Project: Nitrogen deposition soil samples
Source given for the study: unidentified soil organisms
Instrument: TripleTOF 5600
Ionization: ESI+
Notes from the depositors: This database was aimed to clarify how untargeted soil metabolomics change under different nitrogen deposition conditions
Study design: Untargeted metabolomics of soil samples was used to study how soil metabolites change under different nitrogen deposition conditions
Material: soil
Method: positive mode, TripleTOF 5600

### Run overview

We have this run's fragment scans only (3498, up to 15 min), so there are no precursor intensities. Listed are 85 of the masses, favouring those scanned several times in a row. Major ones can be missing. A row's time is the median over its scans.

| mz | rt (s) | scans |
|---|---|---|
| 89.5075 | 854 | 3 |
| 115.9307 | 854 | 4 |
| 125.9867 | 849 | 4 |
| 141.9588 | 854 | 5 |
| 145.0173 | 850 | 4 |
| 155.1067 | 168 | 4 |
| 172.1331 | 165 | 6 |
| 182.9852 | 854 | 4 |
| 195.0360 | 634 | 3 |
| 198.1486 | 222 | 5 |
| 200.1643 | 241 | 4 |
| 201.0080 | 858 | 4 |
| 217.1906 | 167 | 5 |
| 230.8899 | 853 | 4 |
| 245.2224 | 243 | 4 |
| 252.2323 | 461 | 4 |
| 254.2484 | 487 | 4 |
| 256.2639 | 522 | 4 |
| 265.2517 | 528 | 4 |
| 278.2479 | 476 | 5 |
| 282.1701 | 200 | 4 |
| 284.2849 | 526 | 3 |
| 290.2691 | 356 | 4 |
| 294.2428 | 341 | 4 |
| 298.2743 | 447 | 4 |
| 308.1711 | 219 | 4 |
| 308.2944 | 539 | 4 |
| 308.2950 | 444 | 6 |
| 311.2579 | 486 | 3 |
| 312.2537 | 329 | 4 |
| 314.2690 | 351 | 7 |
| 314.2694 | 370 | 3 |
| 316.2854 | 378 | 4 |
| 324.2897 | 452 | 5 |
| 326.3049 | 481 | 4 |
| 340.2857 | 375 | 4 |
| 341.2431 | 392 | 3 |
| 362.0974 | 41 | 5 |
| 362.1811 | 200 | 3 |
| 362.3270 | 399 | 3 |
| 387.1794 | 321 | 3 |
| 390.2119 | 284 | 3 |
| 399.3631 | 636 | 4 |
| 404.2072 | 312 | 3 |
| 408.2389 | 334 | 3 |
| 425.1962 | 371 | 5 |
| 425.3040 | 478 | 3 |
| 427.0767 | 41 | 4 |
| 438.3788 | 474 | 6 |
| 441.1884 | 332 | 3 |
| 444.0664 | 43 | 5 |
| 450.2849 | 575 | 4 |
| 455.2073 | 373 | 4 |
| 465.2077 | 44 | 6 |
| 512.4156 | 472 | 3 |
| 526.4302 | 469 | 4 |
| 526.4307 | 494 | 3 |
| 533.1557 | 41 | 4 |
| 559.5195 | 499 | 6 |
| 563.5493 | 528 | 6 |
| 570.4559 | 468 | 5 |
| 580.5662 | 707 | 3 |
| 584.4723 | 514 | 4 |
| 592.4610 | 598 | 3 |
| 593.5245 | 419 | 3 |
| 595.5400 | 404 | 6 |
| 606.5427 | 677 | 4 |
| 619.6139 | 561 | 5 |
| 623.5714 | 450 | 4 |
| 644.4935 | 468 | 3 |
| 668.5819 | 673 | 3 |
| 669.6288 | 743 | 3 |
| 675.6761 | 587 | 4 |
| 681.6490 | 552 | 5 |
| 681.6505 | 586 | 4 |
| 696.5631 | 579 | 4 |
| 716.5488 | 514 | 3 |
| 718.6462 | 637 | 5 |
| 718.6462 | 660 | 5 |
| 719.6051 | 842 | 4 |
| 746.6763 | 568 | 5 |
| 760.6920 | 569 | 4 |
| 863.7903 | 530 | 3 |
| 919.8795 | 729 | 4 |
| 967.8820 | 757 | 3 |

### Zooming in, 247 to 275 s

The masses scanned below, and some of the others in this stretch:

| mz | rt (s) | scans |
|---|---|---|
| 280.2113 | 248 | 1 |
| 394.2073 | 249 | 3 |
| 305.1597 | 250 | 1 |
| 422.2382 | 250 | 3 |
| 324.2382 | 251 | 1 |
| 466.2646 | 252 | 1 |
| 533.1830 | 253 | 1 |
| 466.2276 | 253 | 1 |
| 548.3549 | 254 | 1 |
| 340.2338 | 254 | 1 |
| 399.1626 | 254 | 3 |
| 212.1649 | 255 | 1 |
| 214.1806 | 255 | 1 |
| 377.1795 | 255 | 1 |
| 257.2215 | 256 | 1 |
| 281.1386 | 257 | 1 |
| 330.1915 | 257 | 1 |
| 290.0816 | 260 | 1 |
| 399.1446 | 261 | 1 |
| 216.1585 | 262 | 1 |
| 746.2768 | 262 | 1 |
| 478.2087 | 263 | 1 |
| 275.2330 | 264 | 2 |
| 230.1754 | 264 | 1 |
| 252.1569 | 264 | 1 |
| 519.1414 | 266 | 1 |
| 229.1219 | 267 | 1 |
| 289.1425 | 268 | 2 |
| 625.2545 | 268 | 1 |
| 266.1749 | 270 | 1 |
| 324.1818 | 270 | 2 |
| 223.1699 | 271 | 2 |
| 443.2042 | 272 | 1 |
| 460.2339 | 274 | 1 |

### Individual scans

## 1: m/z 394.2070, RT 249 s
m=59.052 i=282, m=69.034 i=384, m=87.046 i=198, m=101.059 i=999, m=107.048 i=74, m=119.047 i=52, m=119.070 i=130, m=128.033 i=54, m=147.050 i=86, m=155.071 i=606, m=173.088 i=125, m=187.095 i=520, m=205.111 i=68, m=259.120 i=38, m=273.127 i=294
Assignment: Ion formula probably C17H32NO9+.
Peak assignments:
  69.034 = C4H5O+
  87.046 = C4H7O2+
  101.059 = C5H9O2+
  107.048 = C7H7O+
  119.070 = C5H11O3+
  155.071 = C8H11O3+
  187.095 = C9H15O4+
Chance of each structure for C17H28O9 [M+NH4]+:
  COC(=O)CC(C)OC(=O)CC(C)OC(=O)CC(C)OC(=O)CC(C)O (in silico), p=0.13
  something else, p=0.87

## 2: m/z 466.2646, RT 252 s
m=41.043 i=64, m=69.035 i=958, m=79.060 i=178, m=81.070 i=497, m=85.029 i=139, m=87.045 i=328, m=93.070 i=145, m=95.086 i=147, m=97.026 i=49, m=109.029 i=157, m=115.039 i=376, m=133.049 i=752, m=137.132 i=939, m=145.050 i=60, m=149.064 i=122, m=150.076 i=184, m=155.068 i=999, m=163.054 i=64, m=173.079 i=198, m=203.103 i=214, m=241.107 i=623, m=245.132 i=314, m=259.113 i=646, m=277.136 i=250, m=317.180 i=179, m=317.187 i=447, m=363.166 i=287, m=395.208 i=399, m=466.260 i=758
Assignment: Ion C21H40NO10+, likely [M+NH4]+ of C21H36O10; structure open.
Peak assignments:
  69.035 = C4H5O+
  81.070 = C6H9+
  85.029 = C4H5O2+
  87.045 = C4H7O2+
  93.070 = C7H9+
  95.086 = C7H11+
  109.029 = C6H5O2+
  115.039 = C5H7O3+
  133.049 = C5H9O4+
  137.132 = C10H17+
  145.050 = C6H9O4+
  150.076 = C5H12NO4+
  163.054 = C13H7+
  241.107 = C12H17O5+
  245.132 = C19H17+
  363.166 = C16H27O9+
  395.208 = C21H31O7+
  466.260 = C21H40NO10+ precursor
Chance of each structure for C21H36O10 [M+NH4]+:
  Acuminoside, CC(C)=CCCC(C)=CCOC1OC(COC2OCC(O)(CO)C2O)C(O)C(O)C1O, p=0.15
  CC1(C)C2CCC1(C)C(OC1OC(COC3OCC(O)(CO)C3O)C(O)C(O)C1O)C2, p=0.10
  CC1(C)C2CCC(C2)C1COC1OC(COC2OCC(O)(CO)C2O)C(O)C(O)C1O, p=0.04
  CC(C)=CCCC(C)=CCOC1OC(CO)C(O)C(O)C1OC1OC(CO)C(O)C1O, p=0.03
  something else, p=0.68

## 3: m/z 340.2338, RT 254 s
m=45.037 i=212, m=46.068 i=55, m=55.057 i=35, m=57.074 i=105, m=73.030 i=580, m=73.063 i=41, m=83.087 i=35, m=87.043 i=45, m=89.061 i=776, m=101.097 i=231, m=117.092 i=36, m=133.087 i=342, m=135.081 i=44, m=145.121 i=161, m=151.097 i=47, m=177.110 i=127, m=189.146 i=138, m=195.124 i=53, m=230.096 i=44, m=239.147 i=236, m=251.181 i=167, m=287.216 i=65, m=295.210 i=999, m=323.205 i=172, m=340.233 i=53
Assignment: Ion C15H34NO7+, likely [M+NH4]+ of C15H30O7; structure open.
Peak assignments:
  73.030 = C3H5O2+
  87.043 = C4H7O2+
  89.061 = C4H9O2+
  101.097 = C6H13O+
  133.087 = C6H13O3+
  135.081 = C9H11O+
  151.097 = C6H15O4+
  195.124 = C8H19O5+
  295.210 = C14H31O6+ loss of CH3NO
  323.205 = C15H31O7+ loss of NH3
  340.233 = C15H34NO7+ precursor
Chance of each structure for C15H30O7 [M+NH4]+:
  CCCCOCCOCCOCCOCCOCCOC=O (in silico), p=0.23
  something else, p=0.77

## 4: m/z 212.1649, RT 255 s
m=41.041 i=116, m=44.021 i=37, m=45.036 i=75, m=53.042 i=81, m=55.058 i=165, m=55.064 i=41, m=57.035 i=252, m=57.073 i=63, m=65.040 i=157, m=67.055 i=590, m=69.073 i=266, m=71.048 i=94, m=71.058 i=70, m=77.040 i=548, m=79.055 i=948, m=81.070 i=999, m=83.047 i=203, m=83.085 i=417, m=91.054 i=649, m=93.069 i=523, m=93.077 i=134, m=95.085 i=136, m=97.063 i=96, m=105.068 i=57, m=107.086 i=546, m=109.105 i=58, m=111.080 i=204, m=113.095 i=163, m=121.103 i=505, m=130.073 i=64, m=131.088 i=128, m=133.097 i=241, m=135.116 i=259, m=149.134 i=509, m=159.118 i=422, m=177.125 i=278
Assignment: Ion formula C12H22NO2+; adduct and structure open.
Peak assignments:
  57.035 = C3H5O+
  65.040 = C5H5+
  67.055 = C5H7+
  71.048 = C4H7O+
  77.040 = C6H5+
  79.055 = C6H7+
  81.070 = C6H9+
  83.085 = C6H11+
  91.054 = C7H7+
  93.069 = C7H9+
  95.085 = C7H11+
  97.063 = C6H9O+
  107.086 = C8H11+
  111.080 = C7H11O+
  113.095 = C7H13O+ loss of C5H9NO
  121.103 = C9H13+ loss of C3H9NO2
  135.116 = C10H15+ loss of C2H7NO2
  149.134 = C11H17+ loss of CH5NO2
  159.118 = C12H15+ loss of 2 H2O + NH3

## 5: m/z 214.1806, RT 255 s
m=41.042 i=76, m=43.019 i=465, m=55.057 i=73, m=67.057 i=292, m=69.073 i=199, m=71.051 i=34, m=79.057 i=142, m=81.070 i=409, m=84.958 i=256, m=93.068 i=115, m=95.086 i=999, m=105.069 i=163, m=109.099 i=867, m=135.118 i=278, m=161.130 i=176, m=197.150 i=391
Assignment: Ion formula C12H24NO2+; adduct and structure open. A better scan would help confirm this. Much of the strong signal is not assigned to this ion.

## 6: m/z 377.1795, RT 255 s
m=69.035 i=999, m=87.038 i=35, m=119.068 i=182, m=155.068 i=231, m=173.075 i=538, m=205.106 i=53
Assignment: Ion formula C17H29O9+; adduct and structure open. This ion alone may not settle the call.
Peak assignments:
  69.035 = C4H5O+
  205.106 = C9H17O5+

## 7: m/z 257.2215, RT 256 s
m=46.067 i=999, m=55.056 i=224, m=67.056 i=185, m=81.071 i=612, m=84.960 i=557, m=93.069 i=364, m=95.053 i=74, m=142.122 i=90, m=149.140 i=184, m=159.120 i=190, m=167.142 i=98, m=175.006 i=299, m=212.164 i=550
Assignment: Neutral losses: C2H7N to 212.164. Small ions: 81.071 C6H9+.

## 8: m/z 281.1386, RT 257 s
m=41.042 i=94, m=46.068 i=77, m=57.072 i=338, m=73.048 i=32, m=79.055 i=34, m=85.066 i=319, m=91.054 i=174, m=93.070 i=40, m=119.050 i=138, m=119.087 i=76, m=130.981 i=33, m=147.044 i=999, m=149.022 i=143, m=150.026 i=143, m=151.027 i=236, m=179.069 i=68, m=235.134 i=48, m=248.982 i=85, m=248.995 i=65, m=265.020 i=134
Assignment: Ion C15H21O5+, likely [M+H]+ of C15H20O5; structure open.
Peak assignments:
  85.066 = C5H9O+
  91.054 = C7H7+
  119.050 = C8H7O+
  119.087 = C9H11+
  147.044 = C9H7O2+
  149.022 = C8H5O3+
  179.069 = C10H11O3+
  235.134 = C14H19O3+ loss of CH2O2

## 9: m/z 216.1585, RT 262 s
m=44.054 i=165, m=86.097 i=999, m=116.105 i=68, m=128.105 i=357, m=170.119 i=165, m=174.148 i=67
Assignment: Level 2: Ethyl 3-(N-butylacetamido)propionate | C11H21NO3 | [M+H]+ | C(C)CCN(CCC(=O)OCC)C(C)=O. (Organic acids and derivatives / Carboxylic acids and derivatives).
Peak assignments:
  86.097 = C5H12N+
  170.119 = C9H16NO2+ loss of C2H6O
  174.148 = C9H20NO2+ loss of C2H2O

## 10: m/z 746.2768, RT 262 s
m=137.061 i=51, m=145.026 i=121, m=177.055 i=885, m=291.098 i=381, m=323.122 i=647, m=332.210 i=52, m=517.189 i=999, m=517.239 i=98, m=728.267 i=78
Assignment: Formula candidates: C35H44N3O15+ 0.25.

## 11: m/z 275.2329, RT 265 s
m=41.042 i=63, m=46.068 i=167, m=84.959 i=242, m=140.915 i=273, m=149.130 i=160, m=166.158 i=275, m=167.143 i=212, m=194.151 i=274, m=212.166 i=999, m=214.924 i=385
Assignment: Ion formula probably C14H31N2O3+.
Peak assignments:
  149.130 = C6H17N2O2+
  166.158 = C11H20N+
  167.143 = C11H19O+
  212.166 = C12H22NO2+

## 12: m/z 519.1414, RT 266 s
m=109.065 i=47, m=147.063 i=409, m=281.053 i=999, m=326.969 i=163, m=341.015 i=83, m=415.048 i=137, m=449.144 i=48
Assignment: Reads as siloxane background ion.

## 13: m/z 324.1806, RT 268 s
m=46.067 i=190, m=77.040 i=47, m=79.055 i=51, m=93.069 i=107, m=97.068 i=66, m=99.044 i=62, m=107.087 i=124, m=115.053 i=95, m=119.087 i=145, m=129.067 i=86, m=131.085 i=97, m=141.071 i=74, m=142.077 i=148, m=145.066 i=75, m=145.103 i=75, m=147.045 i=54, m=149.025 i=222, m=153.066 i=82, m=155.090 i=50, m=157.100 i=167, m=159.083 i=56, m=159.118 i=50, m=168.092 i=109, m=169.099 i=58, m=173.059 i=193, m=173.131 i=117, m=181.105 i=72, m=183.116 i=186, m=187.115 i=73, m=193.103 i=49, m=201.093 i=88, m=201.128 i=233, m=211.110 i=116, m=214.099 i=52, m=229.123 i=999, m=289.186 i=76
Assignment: Ion formula C17H26NO5+; adduct and structure open.
Peak assignments:
  77.040 = C6H5+
  79.055 = C6H7+
  93.069 = C7H9+
  99.044 = C5H7O2+
  107.087 = C8H11+
  119.087 = C9H11+
  131.085 = C10H11+
  141.071 = C11H9+
  145.066 = C10H9O+
  145.103 = C11H13+
  147.045 = C9H7O2+
  159.118 = C12H15+
  173.059 = C11H9O2+
  183.116 = C14H15+
  193.103 = C15H13+
  201.128 = C14H17O+
  211.110 = C15H15O+
  229.123 = C15H17O2+

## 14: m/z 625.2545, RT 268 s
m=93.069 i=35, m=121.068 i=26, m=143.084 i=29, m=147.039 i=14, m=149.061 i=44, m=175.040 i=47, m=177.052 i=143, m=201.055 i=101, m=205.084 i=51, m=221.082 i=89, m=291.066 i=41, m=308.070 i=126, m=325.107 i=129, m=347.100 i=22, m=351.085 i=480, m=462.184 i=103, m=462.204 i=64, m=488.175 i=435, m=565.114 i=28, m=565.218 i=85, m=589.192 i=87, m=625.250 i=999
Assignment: Ion C36H37N2O8+, likely [M+H]+ of C36H36N2O8; structure open.
Peak assignments:
  93.069 = C7H9+
  143.084 = C11H11+
  149.061 = C9H9O2+
  175.040 = C10H7O3+
  177.052 = C5H9N2O5+
  201.055 = C12H9O3+
  205.084 = C7H13N2O5+
  221.082 = C12H13O4+
  291.066 = C18H11O4+
  325.107 = C19H17O5+
  462.184 = C34H24NO+
  565.218 = C35H33O7+ loss of CH4N2O
  625.250 = C36H37N2O8+ precursor
Chance of each structure for C36H36N2O8 [M+H]+:
  Grossamide or its isomer, COc1cc(C2Oc3c(OC)cc(C=CC(=O)NCCc4ccc(O)cc4)cc3C2C(=O)NCCc2ccc(O)cc2)ccc1O, p=0.06
  COc1cc(C=C(Oc2ccc(C=CC(=O)NCCc3ccc(O)cc3)cc2OC)C(=O)NCCc2ccc(O)cc2)ccc1O, p=0.04
  COc1cc(C=C(C(=O)NCCc2ccc(O)cc2)C(=Cc2ccc(O)c(OC)c2)C(=O)NCCc2ccc(O)cc2)ccc1O, p=0.04
  something else, p=0.86

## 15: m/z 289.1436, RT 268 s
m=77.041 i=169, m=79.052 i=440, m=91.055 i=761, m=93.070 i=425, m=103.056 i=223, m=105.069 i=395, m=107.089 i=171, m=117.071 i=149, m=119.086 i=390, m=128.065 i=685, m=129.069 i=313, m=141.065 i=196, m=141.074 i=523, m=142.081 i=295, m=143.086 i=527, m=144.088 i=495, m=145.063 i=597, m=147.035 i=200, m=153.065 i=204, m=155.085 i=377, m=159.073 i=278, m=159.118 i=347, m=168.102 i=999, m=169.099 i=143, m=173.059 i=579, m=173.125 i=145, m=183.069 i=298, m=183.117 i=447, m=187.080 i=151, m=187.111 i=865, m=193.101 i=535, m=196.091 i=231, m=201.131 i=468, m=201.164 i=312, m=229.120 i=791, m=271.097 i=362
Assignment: Ion C17H21O4+, likely [M+H]+ of C17H20O4; structure open. Much of the strong signal is not assigned to this ion.

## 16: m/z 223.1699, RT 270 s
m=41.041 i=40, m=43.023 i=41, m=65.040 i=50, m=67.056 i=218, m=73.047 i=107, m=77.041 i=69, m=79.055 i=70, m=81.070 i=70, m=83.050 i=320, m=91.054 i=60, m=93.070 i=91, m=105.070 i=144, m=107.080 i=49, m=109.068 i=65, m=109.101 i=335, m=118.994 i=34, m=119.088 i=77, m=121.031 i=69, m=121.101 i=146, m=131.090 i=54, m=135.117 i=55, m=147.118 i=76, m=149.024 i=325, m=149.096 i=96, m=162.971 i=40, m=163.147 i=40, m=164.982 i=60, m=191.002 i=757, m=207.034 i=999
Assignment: Ion C14H23O2+, likely [M+H]+ of C14H22O2; structure open. Much of the strong signal is not assigned to this ion.

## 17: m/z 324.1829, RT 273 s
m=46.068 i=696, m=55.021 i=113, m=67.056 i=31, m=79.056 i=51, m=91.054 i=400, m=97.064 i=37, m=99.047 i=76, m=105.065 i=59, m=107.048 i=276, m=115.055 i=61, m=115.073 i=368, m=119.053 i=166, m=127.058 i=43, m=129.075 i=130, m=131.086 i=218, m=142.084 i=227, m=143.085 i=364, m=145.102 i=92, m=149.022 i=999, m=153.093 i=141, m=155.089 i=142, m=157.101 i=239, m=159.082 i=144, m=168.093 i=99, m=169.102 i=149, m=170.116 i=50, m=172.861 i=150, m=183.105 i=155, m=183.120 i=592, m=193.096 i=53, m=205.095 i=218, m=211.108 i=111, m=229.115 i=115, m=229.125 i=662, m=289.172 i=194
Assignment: Ion formula C17H26NO5+; adduct and structure open. A better scan would help confirm this. Much of the strong signal is not assigned to this ion.

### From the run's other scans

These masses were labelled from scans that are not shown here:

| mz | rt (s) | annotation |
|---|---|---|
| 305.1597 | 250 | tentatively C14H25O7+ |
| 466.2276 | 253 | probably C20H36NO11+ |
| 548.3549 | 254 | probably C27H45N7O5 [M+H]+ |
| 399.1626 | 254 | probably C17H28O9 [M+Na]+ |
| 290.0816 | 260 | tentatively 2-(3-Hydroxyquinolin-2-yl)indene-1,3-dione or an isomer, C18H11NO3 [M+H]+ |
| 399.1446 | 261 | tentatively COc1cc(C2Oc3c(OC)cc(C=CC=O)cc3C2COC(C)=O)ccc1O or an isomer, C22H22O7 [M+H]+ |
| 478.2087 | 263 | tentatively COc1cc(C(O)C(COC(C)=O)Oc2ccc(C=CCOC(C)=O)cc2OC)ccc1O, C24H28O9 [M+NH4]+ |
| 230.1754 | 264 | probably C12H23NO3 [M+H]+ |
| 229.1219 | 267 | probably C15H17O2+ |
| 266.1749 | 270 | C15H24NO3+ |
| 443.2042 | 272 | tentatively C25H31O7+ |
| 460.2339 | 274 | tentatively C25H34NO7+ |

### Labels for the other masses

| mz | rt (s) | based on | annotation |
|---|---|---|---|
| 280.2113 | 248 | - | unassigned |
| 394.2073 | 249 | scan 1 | tentatively C17H32NO9+ |
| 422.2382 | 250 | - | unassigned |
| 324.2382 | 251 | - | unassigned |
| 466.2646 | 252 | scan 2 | probably C21H36O10 [M+NH4]+ |
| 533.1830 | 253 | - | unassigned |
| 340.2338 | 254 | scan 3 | probably C15H30O7 [M+NH4]+ |
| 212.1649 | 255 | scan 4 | C12H22NO2+ |
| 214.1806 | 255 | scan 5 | probably C12H24NO2+ (the spectrum may be mixed) |
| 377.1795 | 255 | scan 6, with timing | probably [M+H]+ of the molecule that gives 399.1626 (C17H28O9) |
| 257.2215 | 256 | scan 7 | unassigned |
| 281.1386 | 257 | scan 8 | probably C15H20O5 [M+H]+ |
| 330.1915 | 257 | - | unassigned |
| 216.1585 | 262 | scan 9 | putatively Ethyl 3-(N-butylacetamido)propionate, C11H21NO3 [M+H]+ |
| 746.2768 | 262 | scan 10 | unassigned |
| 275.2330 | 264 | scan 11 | tentatively C14H31N2O3+ |
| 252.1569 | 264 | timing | probably [M+Na]+ of the molecule that gives 230.1754 (C12H23NO3) |
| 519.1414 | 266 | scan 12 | probably a siloxane background ion |
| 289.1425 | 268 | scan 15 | probably C17H20O4 [M+H]+ (the spectrum may be mixed) |
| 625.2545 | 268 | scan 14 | probably C36H36N2O8 [M+H]+ |
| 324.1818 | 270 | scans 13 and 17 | C17H26NO5+ |
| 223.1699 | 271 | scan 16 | probably C14H22O2 [M+H]+ (the spectrum may be mixed) |

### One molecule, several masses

- At 254 s, 2 masses probably come from one molecule, C17H28O9: 399.1626 [M+Na]+ and 377.1795 [M+H]+.
- At 264 s, 2 masses probably come from one molecule, C12H23NO3: 230.1754 [M+H]+ and 252.1569 [M+Na]+.